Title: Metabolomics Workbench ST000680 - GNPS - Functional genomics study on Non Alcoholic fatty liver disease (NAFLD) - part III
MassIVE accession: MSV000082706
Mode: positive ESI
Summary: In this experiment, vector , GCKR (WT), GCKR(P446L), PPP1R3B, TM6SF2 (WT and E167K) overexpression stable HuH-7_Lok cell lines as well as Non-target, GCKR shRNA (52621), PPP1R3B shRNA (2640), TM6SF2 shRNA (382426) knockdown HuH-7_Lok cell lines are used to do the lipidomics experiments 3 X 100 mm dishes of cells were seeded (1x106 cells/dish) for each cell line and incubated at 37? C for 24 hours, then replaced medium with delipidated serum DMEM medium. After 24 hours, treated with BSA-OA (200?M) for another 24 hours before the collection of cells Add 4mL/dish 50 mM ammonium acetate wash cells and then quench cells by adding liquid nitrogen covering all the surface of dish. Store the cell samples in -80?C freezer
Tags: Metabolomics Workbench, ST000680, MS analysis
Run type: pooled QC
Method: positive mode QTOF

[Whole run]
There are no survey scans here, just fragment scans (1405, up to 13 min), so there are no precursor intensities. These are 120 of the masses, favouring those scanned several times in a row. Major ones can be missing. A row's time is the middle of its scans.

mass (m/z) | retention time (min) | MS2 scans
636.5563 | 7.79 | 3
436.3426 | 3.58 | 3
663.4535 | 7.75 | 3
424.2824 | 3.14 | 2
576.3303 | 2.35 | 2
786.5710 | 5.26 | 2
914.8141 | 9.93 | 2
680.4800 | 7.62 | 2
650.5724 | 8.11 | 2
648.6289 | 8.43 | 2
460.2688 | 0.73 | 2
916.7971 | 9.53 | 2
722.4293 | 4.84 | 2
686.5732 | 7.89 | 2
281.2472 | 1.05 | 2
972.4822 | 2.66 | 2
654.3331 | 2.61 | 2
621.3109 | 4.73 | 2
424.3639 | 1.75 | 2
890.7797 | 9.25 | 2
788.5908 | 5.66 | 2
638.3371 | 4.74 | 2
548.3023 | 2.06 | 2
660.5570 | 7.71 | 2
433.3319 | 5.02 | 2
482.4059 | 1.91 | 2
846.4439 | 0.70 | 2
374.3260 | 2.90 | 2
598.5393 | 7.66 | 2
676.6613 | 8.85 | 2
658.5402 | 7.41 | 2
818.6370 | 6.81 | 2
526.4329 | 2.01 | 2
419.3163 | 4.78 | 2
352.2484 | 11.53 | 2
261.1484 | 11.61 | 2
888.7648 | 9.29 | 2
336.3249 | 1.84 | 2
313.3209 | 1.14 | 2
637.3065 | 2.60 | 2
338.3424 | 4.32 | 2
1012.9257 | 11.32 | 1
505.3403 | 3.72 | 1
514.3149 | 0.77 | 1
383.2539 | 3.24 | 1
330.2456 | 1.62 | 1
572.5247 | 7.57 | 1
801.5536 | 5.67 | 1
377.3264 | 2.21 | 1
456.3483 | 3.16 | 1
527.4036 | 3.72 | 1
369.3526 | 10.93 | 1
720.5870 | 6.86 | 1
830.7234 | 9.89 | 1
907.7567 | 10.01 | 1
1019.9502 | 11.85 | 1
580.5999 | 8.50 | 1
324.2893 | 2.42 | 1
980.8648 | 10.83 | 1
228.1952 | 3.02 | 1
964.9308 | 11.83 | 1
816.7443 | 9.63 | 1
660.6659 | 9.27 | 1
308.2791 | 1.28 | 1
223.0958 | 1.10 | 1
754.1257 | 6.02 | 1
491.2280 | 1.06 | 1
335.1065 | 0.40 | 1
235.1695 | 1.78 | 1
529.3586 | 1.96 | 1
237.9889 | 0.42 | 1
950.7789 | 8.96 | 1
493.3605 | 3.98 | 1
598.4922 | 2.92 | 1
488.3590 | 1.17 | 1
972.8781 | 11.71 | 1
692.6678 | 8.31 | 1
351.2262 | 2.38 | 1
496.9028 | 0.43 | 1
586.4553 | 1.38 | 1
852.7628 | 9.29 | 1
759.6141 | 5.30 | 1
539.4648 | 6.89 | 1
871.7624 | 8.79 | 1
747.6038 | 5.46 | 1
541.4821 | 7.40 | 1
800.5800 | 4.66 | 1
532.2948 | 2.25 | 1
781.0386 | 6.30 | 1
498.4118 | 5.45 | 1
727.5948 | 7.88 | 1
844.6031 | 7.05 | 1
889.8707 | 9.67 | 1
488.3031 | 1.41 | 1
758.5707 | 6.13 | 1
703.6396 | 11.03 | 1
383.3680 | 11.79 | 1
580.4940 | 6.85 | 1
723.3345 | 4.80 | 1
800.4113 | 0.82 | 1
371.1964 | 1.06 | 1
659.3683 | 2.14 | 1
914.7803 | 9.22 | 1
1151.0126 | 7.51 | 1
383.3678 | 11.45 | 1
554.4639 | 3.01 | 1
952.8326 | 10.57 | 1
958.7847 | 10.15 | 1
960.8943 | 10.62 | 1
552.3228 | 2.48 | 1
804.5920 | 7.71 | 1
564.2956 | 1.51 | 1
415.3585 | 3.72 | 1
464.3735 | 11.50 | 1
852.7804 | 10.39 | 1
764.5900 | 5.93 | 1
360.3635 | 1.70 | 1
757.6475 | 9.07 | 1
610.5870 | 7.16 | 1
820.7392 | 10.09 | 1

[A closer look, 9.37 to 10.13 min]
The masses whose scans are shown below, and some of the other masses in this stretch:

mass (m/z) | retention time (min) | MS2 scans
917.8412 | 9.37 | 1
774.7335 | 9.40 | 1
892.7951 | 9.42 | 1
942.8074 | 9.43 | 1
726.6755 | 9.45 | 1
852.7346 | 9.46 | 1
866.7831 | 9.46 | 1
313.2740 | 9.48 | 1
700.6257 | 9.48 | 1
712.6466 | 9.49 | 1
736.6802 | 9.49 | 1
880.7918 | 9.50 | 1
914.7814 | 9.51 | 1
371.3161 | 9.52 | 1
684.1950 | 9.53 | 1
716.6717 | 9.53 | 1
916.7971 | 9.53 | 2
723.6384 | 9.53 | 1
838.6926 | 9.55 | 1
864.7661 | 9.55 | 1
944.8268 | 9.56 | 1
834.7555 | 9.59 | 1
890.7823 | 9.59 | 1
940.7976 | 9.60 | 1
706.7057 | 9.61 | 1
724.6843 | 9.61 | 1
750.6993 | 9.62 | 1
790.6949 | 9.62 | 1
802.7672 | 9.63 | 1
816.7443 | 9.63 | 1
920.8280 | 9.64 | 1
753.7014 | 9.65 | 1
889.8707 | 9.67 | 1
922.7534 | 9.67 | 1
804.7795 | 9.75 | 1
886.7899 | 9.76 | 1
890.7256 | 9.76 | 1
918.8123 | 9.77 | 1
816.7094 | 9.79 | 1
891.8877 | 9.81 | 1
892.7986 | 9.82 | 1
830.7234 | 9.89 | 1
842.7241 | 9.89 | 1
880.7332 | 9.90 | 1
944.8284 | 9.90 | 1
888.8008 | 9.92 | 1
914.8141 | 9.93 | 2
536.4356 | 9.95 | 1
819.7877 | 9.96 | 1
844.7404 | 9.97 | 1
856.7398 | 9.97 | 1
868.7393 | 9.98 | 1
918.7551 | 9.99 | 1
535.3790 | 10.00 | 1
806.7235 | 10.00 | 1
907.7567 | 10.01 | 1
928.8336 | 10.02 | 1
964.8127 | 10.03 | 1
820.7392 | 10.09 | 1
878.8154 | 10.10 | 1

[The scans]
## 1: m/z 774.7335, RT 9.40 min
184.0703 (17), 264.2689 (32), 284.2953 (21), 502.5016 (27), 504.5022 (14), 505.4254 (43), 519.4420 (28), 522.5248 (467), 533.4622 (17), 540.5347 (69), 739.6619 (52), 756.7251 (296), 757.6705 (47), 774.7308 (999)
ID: Likely formula C50H95NO4 ([M+H]+, ion C50H96NO4+). A better scan would help confirm this. Estimated probability 0.76.
Peak assignments:
  774.7308: precursor
  756.7251: C50H94NO3+ (loss of H2O)
  540.5347: C34H70NO3+
  522.5248: C34H68NO2+
  519.4420: C33H59O4+
  505.4254: C32H57O4+
  284.2953: C18H38NO+
  264.2689: C18H34N+

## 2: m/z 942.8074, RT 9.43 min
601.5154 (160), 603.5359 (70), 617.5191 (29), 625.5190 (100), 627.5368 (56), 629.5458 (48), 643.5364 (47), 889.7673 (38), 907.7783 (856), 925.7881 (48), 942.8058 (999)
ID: Likely formula C59H104O7 ([M+NH4]+, ion C59H108NO7+). Estimated probability 0.73.
Peak assignments:
  942.8058: precursor
  925.7881: C59H105O7+ (loss of NH3)
  907.7783: C59H103O6+ (loss of H2O + NH3)
  889.7673: C59H101O5+ (loss of 2 H2O + NH3)
  627.5368: C41H71O4+
  625.5190: C41H69O4+
  603.5359: C39H71O4+

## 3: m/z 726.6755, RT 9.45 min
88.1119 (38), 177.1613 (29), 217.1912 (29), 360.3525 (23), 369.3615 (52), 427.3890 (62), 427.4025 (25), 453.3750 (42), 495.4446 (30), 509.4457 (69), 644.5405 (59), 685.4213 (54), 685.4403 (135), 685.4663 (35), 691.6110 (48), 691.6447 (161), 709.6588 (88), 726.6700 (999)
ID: Low-mass fragments fit 88.1119 C5H14N+.

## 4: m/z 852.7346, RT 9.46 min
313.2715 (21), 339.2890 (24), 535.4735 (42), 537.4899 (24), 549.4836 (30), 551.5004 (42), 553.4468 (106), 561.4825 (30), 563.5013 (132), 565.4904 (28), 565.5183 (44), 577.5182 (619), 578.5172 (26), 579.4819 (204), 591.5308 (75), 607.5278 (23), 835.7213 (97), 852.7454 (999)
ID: Best ion formula, uncertain: C51H98NO8+.
Peak assignments:
  835.7213: C51H97NO7+•
  579.4819: C32H67O8+
  578.5172: C36H68NO4+
  577.5182: C37H69O4+
  565.5183: C36H69O4+
  563.5013: C36H67O4+
  553.4468: C33H61O6+
  551.5004: C35H67O4+
  535.4735: C34H63O4+

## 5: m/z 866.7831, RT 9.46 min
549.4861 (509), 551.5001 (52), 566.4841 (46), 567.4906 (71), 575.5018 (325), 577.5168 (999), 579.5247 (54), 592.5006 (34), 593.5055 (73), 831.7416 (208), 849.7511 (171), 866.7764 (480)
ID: Likely formula C53H100O7 ([M+NH4]+, ion C53H104NO7+). Estimated probability 0.98. Class: Glycerolipids.
Peak assignments:
  866.7764: precursor
  849.7511: C53H101O7+ (loss of NH3)
  831.7416: C53H99O6+ (loss of H2O + NH3)
  577.5168: C37H69O4+
  549.4861: C35H65O4+

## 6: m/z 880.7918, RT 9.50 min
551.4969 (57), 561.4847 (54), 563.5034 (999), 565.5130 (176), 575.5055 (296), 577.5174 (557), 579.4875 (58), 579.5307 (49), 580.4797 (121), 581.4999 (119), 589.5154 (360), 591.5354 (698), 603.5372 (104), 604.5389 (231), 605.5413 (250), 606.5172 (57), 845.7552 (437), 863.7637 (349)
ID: Best ion formula, uncertain: C54H106NO7+.
Peak assignments:
  845.7552: C54H101O6+ (loss of H2O + NH3)
  591.5354: C38H71O4+
  577.5174: C37H69O4+
  563.5034: C36H67O4+

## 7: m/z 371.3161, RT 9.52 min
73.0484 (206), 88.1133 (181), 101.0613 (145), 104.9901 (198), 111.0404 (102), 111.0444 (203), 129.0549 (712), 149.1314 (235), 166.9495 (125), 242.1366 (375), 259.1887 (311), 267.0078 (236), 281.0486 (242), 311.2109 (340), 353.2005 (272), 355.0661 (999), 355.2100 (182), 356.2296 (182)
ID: Low-mass fragments fit 129.0549 C6H9O3+, 111.0444 C6H7O2+.

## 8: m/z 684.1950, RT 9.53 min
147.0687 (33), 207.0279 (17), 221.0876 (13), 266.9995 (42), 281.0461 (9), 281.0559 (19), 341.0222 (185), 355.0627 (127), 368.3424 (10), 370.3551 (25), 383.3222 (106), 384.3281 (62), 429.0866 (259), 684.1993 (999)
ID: Likely siloxane background ion. Estimated probability 0.95.

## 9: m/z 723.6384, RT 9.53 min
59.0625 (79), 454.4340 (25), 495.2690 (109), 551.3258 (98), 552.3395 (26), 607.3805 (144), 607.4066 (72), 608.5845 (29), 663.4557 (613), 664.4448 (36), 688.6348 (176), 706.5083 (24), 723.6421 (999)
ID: Best ion formula, uncertain: C47H83N2O3+. This ion alone may not settle the call.

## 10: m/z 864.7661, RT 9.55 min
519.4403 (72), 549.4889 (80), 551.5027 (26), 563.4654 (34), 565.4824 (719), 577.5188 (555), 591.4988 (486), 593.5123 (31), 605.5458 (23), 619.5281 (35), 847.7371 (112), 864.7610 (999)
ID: Best ion formula, uncertain: C53H102NO7+.
Peak assignments:
  864.7610: precursor
  847.7371: C53H99O7+ (loss of NH3)
  619.5281: C39H71O5+
  593.5123: C37H69O5+
  591.4988: C37H67O5+
  577.5188: C37H69O4+
  565.4824: C35H65O5+
  563.4654: C35H63O5+
  549.4889: C35H65O4+
  519.4403: C33H59O4+

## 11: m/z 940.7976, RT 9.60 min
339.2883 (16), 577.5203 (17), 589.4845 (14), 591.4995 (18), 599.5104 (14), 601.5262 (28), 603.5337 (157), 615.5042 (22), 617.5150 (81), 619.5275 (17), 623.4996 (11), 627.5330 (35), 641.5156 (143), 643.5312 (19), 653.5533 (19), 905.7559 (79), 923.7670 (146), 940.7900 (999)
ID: Best ion formula, uncertain: C59H106NO7+.
Peak assignments:
  940.7900: precursor
  923.7670: C59H103O7+ (loss of NH3)
  905.7559: C59H101O6+ (loss of H2O + NH3)
  653.5533: C43H73O4+
  643.5312: C41H71O5+
  641.5156: C41H69O5+
  627.5330: C41H71O4+
  619.5275: C39H71O5+
  617.5150: C39H69O5+
  603.5337: C39H71O4+
  591.4995: C37H67O5+
  589.4845: C37H65O5+
  577.5203: C37H69O4+
  339.2883: C21H39O3+

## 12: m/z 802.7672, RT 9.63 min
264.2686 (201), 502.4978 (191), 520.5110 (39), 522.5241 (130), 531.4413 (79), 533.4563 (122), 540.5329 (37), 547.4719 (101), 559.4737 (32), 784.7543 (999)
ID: Likely formula C52H99NO4 ([M+H]+, ion C52H100NO4+). Estimated probability 0.78.
Structure candidates for C52H99NO4 [M+H]+, most likely first:
  CCCCCCCCC=CCCCCCCCC(=O)OCC(NC(=O)CCCCCCCCCCCCCCC)C(O)C=CCCCCCCCCCCCCC 0.37
  CCCCCCCCC=CCCCCCCCC(=O)NC(COC(=O)CCCCCCCCCCCCCCC)C(O)C=CCCCCCCCCCCCCC 0.06
  none of these 0.57
Peak assignments:
  784.7543: C52H98NO3+ (loss of H2O)
  547.4719: C35H63O4+
  533.4563: C34H61O4+
  522.5241: C34H68NO2+
  502.4978: C34H64NO+
  264.2686: C18H34N+

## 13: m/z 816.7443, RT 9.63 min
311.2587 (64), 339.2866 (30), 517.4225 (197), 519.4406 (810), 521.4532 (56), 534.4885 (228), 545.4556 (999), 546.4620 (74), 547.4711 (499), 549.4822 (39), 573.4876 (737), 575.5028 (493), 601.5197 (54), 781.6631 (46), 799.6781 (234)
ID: Best ion formula, uncertain: C52H98NO5+. Estimated probability 0.56.
Peak assignments:
  601.5197: C39H69O4+
  575.5028: C37H67O4+
  573.4876: C37H65O4+
  547.4711: C35H63O4+
  545.4556: C35H61O4+
  534.4885: C34H64NO3+
  519.4406: C33H59O4+
  517.4225: C33H57O4+
  311.2587: C19H35O3+

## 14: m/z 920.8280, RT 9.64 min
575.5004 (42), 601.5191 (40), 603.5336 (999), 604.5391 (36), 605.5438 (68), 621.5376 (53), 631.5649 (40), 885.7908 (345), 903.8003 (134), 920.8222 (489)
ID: Best ion formula, uncertain: C57H110NO7+.
Peak assignments:
  920.8222: precursor
  903.8003: C57H107O7+ (loss of NH3)
  885.7908: C57H105O6+ (loss of H2O + NH3)
  631.5649: C41H75O4+
  603.5336: C39H71O4+
  575.5004: C37H67O4+

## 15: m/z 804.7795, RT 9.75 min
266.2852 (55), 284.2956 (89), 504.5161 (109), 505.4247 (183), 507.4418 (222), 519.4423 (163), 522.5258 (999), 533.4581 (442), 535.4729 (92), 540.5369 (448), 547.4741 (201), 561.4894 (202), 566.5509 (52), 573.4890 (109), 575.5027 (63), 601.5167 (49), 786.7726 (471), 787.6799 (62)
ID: Best ion formula, uncertain: C52H102NO4+. Estimated probability 0.53.
Structure candidates for C52H101NO4 [M+H]+, most likely first:
  CCCCCCCCC=CCCCCCCCC(=O)OCC(NC(=O)CCCCCCCCCCCCCCC)C(O)CCCCCCCCCCCCCCC (in silico) 0.14
  none of these 0.86
Peak assignments:
  786.7726: C52H100NO3+ (loss of H2O)
  566.5509: C36H72NO3+
  540.5369: C34H70NO3+
  535.4729: C34H63O4+
  522.5258: C34H68NO2+
  507.4418: C32H59O4+
  504.5161: C34H66NO+
  284.2956: C18H38NO+
  266.2852: C18H36N+

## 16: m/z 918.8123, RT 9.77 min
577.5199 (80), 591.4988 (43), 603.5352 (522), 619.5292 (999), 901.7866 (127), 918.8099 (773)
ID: Best ion formula, uncertain: C57H108NO7+.
Peak assignments:
  918.8099: precursor
  901.7866: C57H105O7+ (loss of NH3)
  619.5292: C39H71O5+
  603.5352: C39H71O4+
  591.4988: C37H67O5+
  577.5199: C37H69O4+

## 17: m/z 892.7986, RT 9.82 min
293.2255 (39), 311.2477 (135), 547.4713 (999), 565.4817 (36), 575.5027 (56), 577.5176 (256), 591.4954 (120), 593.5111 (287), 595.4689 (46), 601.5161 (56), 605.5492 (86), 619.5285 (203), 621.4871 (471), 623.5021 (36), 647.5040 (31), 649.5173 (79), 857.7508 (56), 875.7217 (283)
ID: Best ion formula, uncertain: C55H106NO7+.
Peak assignments:
  619.5285: C39H71O5+
  605.5492: C39H73O4+
  593.5111: C37H69O5+
  591.4954: C37H67O5+
  577.5176: C37H69O4+
  575.5027: C37H67O4+
  547.4713: C35H63O4+

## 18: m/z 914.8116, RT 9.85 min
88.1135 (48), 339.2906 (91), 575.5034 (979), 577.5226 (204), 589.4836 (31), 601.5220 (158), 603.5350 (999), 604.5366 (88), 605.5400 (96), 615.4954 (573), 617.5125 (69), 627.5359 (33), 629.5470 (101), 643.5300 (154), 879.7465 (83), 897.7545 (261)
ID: Best ion formula, uncertain: C58H106NO6+. The selected precursor is its M+2 isotope peak. Estimated probability 0.76.

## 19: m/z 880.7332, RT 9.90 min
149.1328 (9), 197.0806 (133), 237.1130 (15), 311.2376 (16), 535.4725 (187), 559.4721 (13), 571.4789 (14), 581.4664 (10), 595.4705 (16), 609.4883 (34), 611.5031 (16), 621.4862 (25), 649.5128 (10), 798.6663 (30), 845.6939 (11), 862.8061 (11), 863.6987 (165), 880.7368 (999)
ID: Best ion formula, uncertain: C56H96NO6+. The selected precursor is its M+2 isotope peak. Estimated probability 0.54.

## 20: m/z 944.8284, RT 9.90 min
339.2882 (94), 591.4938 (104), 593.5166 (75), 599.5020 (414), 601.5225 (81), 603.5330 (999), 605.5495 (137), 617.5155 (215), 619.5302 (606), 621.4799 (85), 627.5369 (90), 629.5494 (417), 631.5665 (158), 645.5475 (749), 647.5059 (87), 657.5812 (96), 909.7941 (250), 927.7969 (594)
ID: Likely formula C59H106O7 ([M+NH4]+, ion C59H110NO7+). Estimated probability 0.96. Class: Glycerolipids.
Peak assignments:
  927.7969: C59H107O7+ (loss of NH3)
  909.7941: C59H105O6+ (loss of H2O + NH3)
  657.5812: C43H77O4+
  645.5475: C41H73O5+
  631.5665: C41H75O4+
  629.5494: C41H73O4+
  627.5369: C41H71O4+
  619.5302: C39H71O5+
  617.5155: C39H69O5+
  605.5495: C39H73O4+
  603.5330: C39H71O4+
  599.5020: C39H67O4+
  593.5166: C37H69O5+
  339.2882: C21H39O3+

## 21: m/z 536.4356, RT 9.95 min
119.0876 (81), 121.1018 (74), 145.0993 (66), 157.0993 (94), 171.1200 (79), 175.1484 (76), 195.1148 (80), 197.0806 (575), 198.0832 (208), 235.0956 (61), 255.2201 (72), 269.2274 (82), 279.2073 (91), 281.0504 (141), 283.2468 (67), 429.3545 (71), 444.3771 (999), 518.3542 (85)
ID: Low-mass fragments fit 121.1018 C9H13+.

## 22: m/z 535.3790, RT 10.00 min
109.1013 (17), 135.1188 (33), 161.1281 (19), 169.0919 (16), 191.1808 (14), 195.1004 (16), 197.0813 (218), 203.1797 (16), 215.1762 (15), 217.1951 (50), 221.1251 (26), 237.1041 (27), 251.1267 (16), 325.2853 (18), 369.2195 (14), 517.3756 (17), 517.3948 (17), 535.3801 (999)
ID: Low-mass fragments fit 109.1013 C8H13+.

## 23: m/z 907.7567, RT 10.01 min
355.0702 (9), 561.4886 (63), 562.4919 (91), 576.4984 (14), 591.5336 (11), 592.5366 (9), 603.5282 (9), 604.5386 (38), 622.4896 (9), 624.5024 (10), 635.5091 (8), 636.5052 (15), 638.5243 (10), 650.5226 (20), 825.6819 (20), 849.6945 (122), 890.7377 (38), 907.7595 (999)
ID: Best ion formula, uncertain: C58H100NO6+.

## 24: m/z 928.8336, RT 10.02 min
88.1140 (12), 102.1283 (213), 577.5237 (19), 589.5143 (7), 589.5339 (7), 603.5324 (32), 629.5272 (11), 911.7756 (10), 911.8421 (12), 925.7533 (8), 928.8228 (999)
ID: Ion formula C59H110NO6+; adduct and structure open. Estimated probability 0.93. Class: Glycerolipids. A better scan would help confirm this.
Peak assignments:
  928.8228: precursor
  603.5324: C39H71O4+

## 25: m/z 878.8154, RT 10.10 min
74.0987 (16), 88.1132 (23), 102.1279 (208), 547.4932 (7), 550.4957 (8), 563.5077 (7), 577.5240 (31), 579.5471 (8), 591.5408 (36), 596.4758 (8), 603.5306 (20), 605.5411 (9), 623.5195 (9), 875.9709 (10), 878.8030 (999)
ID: Ion formula C55H108NO6+; adduct and structure open. Estimated probability 0.92. Class: Glycerolipids. A better scan would help confirm this.

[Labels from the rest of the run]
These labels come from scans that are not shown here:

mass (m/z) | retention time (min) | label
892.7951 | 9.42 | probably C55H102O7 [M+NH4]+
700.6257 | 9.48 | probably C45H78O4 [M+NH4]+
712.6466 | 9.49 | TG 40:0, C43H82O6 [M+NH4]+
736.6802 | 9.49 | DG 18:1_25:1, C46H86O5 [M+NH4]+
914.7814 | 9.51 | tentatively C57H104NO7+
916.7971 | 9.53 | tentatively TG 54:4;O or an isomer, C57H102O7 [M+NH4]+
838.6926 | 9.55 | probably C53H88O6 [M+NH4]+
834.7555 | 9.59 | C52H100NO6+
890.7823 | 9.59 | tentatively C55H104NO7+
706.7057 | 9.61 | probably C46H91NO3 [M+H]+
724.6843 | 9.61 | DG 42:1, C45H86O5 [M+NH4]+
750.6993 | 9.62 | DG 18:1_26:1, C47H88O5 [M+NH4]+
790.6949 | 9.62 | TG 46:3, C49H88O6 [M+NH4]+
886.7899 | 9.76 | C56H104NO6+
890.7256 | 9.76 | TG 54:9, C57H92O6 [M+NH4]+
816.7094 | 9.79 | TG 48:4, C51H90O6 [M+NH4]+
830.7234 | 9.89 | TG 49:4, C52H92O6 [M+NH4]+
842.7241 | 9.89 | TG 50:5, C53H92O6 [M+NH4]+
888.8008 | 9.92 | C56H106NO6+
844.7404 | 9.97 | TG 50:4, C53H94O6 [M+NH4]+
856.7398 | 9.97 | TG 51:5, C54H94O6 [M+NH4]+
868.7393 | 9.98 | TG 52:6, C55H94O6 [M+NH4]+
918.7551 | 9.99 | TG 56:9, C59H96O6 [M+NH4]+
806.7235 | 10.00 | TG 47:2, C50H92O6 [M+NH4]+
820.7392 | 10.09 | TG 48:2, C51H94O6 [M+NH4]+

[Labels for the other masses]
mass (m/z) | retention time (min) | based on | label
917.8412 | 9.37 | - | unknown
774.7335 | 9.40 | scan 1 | probably C50H95NO4 [M+H]+
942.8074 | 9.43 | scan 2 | probably C59H104O7 [M+NH4]+
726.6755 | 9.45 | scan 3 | unknown
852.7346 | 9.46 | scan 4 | tentatively C51H98NO8+
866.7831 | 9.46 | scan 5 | probably C53H100O7 [M+NH4]+
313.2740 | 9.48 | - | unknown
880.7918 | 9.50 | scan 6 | tentatively C54H106NO7+
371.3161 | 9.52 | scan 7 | unknown
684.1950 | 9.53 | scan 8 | probably a siloxane background ion
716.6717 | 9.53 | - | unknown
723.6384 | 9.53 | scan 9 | tentatively C47H83N2O3+
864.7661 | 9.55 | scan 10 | tentatively C53H102NO7+
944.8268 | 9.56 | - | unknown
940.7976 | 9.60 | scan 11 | tentatively C59H106NO7+
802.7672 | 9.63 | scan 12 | probably C52H99NO4 [M+H]+
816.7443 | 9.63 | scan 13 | tentatively C52H98NO5+
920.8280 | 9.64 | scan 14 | tentatively C57H110NO7+
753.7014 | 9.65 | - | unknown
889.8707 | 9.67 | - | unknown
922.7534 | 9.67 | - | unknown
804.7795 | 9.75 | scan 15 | tentatively C52H102NO4+
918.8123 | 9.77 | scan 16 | tentatively C57H108NO7+
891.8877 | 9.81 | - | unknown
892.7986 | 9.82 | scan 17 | tentatively C55H106NO7+
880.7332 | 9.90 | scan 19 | perhaps an isotope peak of C56H96NO6+
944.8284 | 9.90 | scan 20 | probably C59H106O7 [M+NH4]+
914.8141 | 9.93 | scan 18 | perhaps an isotope peak of C58H106NO6+
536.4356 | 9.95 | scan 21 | unknown
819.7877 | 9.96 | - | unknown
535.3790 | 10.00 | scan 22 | unknown
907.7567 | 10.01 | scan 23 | perhaps an isotope peak of C58H100NO6+
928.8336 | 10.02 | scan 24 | probably C59H110NO6+
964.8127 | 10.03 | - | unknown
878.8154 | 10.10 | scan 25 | probably C55H108NO6+